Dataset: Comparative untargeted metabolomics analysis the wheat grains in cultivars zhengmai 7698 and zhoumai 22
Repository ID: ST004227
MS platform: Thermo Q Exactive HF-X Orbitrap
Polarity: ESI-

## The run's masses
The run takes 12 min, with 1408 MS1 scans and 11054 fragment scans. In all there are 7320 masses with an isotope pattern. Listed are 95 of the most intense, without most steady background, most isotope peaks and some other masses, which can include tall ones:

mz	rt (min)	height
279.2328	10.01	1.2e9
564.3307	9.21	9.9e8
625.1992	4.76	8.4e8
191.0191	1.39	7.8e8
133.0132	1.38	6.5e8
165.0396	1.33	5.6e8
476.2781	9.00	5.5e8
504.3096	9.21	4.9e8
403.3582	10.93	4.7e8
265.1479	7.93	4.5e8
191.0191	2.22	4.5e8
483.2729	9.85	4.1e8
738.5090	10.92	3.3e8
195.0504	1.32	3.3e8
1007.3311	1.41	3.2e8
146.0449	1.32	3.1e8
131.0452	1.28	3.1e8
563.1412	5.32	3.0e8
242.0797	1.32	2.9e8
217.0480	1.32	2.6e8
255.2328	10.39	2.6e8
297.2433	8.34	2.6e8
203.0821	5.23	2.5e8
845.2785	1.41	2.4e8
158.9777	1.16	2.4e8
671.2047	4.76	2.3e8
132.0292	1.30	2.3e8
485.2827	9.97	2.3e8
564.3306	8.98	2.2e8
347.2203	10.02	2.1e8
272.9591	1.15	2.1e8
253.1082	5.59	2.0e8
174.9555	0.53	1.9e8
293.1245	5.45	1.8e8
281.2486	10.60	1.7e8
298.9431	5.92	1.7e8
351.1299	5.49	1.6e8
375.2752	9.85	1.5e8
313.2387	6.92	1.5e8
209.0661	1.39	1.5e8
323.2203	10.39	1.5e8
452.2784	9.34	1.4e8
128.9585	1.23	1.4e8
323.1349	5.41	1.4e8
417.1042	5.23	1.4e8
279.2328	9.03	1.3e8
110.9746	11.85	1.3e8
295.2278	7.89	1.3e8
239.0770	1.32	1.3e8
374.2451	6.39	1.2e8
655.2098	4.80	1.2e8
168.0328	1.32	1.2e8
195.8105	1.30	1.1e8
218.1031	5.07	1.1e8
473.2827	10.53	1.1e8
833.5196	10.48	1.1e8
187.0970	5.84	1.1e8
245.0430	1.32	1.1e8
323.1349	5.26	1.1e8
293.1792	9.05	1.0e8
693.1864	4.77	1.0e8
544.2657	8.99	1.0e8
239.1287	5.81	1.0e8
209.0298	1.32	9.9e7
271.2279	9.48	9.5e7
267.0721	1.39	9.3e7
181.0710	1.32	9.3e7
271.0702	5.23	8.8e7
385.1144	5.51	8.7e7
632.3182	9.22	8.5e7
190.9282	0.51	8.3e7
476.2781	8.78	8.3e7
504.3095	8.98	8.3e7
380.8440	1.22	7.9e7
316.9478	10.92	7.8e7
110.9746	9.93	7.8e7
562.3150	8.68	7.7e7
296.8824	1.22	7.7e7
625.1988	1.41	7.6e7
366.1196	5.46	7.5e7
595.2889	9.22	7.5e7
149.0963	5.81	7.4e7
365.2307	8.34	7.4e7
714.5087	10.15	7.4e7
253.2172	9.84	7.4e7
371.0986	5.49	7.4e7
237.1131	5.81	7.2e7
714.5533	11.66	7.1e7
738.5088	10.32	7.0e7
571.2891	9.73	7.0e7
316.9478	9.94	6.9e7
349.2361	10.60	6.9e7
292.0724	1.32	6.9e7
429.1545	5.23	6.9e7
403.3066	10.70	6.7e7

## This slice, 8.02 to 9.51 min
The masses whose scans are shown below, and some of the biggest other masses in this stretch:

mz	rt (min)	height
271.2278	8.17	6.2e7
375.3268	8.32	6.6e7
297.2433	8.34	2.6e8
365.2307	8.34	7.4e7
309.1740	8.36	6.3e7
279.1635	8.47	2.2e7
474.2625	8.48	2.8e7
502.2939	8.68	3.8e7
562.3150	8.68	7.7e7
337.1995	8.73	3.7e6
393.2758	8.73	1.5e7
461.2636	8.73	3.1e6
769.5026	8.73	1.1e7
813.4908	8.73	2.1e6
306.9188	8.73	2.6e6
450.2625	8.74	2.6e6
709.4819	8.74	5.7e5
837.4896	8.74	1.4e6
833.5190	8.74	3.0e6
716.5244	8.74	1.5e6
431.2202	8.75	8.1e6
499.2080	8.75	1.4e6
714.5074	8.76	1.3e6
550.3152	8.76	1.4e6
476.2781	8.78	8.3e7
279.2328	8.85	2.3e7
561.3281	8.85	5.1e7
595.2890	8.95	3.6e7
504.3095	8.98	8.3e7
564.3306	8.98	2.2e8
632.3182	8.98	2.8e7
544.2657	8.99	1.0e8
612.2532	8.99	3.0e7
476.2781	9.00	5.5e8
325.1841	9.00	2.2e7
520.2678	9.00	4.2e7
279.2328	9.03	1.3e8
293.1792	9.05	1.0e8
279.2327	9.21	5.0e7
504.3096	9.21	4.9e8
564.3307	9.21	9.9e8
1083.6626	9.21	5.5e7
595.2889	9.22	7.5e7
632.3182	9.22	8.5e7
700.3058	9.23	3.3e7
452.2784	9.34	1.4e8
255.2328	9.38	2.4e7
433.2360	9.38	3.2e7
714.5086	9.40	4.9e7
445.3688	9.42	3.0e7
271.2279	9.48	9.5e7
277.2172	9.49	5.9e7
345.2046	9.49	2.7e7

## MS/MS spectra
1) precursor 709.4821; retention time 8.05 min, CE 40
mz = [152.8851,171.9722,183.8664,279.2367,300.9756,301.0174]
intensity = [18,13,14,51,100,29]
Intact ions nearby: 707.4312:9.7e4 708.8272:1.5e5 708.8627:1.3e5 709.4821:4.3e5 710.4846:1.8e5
Best ion formula, uncertain: C40H70O8P-. This ion alone may not settle the call. Some main peaks are unassigned, so the spectrum may be mixed.

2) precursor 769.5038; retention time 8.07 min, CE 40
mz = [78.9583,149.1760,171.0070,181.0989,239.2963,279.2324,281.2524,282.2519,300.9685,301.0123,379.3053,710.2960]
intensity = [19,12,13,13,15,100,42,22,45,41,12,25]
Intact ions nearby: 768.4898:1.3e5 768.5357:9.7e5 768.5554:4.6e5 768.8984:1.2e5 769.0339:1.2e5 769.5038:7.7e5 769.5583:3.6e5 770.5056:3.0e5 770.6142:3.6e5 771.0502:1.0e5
Best ion formula, uncertain: C42H74O10P-.

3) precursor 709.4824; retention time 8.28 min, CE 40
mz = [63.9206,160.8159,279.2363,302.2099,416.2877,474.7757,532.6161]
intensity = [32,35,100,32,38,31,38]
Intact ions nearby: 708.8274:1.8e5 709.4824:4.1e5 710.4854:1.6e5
Best ion formula, uncertain: C40H70O8P-. This ion alone may not settle the call. Some main peaks are unassigned, so the spectrum may be mixed.

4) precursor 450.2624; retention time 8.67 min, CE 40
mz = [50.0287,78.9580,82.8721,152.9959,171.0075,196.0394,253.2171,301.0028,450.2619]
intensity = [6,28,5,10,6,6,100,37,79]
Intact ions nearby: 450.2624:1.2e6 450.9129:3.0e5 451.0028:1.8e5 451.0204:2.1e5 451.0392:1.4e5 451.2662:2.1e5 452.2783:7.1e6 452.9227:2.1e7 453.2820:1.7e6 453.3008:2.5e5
Best ion formula, uncertain: C21H41NO7P-. A better scan would help confirm this.

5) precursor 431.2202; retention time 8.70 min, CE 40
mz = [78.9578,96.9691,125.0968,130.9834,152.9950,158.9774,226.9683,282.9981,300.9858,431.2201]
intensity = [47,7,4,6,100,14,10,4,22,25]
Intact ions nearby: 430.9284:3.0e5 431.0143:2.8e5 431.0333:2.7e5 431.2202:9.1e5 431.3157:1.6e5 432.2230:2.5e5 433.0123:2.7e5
Tentatively the lipid LPA 18:3 (C21H37O7P, [M-H]-). The spectrum may be mixed.
Peak assignments:
  78.9578 = O3P-
  96.9691 = H2O4P-
  152.9950 = C3H6O5P-
  431.2201 = C21H36O7P- (precursor)

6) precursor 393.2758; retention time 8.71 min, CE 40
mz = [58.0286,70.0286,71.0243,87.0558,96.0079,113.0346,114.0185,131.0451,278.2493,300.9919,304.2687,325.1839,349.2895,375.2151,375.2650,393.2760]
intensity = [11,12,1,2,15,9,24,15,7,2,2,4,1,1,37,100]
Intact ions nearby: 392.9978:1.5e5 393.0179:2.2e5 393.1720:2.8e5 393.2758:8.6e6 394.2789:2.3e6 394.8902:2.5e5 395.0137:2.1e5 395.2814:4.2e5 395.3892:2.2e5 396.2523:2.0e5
No confident formula. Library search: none.

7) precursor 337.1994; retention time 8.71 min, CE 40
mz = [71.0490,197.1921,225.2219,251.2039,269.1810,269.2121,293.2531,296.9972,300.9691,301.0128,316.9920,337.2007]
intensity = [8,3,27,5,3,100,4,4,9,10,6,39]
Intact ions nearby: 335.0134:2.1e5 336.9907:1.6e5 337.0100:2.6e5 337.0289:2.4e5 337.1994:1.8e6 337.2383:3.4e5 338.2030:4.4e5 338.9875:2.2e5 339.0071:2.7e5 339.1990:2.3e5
Best ion formula, uncertain: C17H30NaO5-. This ion alone may not settle the call.

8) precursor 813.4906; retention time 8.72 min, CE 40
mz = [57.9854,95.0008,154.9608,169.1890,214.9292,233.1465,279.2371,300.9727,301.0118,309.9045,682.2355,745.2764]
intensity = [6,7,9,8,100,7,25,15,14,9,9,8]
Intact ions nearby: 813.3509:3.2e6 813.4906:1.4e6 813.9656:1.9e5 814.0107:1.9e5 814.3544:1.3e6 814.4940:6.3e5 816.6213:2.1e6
Best ion formula, uncertain: C43H74O12P-. This ion alone may not settle the call. Some main peaks are unassigned, so the spectrum may be mixed. The spectrum may be mixed.

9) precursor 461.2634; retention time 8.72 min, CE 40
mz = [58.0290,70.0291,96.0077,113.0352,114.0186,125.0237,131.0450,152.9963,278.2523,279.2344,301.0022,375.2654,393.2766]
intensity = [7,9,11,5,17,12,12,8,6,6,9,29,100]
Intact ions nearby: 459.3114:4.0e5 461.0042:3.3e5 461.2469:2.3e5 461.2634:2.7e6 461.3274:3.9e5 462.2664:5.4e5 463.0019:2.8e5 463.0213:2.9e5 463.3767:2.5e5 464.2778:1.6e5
Best ion formula, uncertain: C23H38N2NaO6-. This ion alone may not settle the call.

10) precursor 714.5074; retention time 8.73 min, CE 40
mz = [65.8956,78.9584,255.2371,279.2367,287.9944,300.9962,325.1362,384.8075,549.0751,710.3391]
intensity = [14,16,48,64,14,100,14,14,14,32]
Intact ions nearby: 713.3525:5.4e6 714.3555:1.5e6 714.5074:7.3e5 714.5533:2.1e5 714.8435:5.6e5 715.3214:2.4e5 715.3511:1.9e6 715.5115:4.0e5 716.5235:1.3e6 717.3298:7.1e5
Ion formula C39H73NO8P-; adduct and structure open. A better scan would help confirm this. Some main peaks are unassigned, so the spectrum may be mixed. The spectrum may be mixed.

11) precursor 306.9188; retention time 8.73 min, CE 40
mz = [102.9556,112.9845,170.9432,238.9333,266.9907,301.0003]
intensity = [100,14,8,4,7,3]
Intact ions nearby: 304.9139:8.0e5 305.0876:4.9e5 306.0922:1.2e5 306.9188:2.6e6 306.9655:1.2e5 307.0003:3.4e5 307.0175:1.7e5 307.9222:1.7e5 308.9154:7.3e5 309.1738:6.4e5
Likely inorganic or metal-containing ion.

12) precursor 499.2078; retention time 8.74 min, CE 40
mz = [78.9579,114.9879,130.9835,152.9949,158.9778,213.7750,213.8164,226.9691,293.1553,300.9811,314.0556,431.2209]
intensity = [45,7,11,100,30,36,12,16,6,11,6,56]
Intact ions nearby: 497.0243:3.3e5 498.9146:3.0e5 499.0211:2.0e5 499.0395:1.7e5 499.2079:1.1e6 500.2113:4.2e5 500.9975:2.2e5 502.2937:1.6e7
Appears at about the same time as scan 5, and the two masses fit one molecule, C21H37O7P, as [M-H]- there and [M-H+HCOONa]- here. That would make the ion C22H37NaO9P-.

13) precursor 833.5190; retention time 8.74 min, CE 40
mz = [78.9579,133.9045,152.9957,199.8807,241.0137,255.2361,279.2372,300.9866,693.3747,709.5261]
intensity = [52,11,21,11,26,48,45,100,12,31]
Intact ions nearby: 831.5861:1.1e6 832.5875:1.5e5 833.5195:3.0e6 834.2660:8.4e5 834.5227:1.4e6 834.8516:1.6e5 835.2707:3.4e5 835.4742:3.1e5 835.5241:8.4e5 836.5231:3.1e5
Ion formula C43H78O13P-; adduct and structure open.

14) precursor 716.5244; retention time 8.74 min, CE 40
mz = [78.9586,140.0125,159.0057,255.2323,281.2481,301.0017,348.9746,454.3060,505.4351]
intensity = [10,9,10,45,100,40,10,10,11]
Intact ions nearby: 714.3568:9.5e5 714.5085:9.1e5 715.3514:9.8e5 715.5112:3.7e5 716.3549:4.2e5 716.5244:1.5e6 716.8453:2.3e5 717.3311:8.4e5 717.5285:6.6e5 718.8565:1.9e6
Ion formula C39H75NO8P-; adduct and structure open.

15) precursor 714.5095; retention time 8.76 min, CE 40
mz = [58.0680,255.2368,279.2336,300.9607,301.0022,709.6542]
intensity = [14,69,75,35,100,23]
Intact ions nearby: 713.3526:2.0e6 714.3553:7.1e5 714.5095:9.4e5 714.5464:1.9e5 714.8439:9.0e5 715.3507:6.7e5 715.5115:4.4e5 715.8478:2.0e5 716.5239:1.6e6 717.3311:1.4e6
Best ion formula, uncertain: C39H73NO8P-. The spectrum may be mixed.

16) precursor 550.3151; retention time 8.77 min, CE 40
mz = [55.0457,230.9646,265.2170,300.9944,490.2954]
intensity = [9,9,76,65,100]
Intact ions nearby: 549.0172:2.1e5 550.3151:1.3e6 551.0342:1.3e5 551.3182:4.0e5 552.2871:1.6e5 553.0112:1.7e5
Ion formula C26H49NO9P-; adduct and structure open. A better scan would help confirm this.

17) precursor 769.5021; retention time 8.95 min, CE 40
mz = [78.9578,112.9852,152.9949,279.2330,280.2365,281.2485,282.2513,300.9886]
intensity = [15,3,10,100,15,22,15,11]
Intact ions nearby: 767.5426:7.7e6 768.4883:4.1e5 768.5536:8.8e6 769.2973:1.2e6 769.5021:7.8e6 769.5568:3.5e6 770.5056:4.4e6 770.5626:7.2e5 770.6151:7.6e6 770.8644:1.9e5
Ion formula C42H74O10P-; adduct and structure open.

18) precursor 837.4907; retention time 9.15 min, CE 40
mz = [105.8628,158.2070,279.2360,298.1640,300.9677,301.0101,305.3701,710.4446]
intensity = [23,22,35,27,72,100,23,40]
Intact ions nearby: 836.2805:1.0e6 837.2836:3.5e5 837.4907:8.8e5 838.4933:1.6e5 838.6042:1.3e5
Best ion formula, uncertain: C43H75NaO12P-. This ion alone may not settle the call.

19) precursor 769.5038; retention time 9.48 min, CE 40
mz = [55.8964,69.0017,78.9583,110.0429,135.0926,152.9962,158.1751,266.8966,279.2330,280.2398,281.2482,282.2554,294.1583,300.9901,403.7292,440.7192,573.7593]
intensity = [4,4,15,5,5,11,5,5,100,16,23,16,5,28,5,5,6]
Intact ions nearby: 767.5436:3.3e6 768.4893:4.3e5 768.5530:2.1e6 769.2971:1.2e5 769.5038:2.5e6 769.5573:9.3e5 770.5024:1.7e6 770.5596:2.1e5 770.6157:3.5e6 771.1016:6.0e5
Ion formula C42H74O10P-; adduct and structure open.

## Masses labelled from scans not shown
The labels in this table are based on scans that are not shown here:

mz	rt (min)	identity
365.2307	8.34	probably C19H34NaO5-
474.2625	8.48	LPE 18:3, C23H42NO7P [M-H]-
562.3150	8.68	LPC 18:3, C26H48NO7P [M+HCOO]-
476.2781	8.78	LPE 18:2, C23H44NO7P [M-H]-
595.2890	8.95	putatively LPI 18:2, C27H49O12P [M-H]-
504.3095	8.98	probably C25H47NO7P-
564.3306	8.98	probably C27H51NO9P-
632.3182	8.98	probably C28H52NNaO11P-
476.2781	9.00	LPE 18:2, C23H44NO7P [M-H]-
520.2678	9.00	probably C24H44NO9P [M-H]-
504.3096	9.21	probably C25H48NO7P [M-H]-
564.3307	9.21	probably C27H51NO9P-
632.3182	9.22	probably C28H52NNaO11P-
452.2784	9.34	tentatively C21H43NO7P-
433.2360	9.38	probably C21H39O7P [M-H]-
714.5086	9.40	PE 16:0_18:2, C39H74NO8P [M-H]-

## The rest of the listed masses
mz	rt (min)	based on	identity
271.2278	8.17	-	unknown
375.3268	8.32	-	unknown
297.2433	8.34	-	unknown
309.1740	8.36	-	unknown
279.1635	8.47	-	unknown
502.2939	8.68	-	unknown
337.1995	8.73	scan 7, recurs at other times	tentatively C17H30NaO5- (perhaps background, or a peak's tail)
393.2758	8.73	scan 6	unknown
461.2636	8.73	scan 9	tentatively C23H38N2NaO6-
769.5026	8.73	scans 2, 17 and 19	tentatively C42H74O10P-
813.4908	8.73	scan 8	tentatively C43H74O12P- (the spectrum may be mixed)
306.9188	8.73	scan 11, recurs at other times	probably an inorganic or metal-containing ion (perhaps background, or a peak's tail)
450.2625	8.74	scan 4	tentatively C21H41NO7P-
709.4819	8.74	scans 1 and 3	tentatively C40H70O8P- (the spectrum may be mixed)
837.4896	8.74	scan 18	tentatively C43H75NaO12P-
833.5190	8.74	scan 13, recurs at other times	probably C43H78O13P- (perhaps background, or a peak's tail)
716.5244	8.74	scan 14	probably C39H75NO8P-
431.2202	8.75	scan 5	tentatively LPA 18:3, C21H37O7P [M-H]- (the spectrum may be mixed)
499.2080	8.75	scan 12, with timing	probably [M-H+HCOONa]- of the molecule that gives 431.2202 (tentatively LPA 18:3)
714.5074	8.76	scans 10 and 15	probably C39H73NO8P- (the spectrum may be mixed)
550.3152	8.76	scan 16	probably C26H49NO9P-
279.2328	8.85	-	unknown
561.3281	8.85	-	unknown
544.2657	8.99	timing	probably [M-H+HCOONa]- of the molecule that gives 476.2781 (LPE 18:2)
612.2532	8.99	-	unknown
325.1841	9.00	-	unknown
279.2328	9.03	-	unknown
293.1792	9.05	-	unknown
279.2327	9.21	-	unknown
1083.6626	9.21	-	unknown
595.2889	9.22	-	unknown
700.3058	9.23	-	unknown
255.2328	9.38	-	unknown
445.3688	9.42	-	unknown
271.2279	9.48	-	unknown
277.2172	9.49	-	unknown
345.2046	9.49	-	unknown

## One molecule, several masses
- At 8.75 min, 2 masses probably come from one molecule, tentatively LPA 18:3 (C21H37O7P): 431.2202 [M-H]- and 499.2080 [M-H+HCOONa]-.
- At 9.00 min, 2 masses probably come from one molecule, LPE 18:2 (C23H44NO7P): 476.2781 [M-H]- and 544.2657 [M-H+HCOONa]-.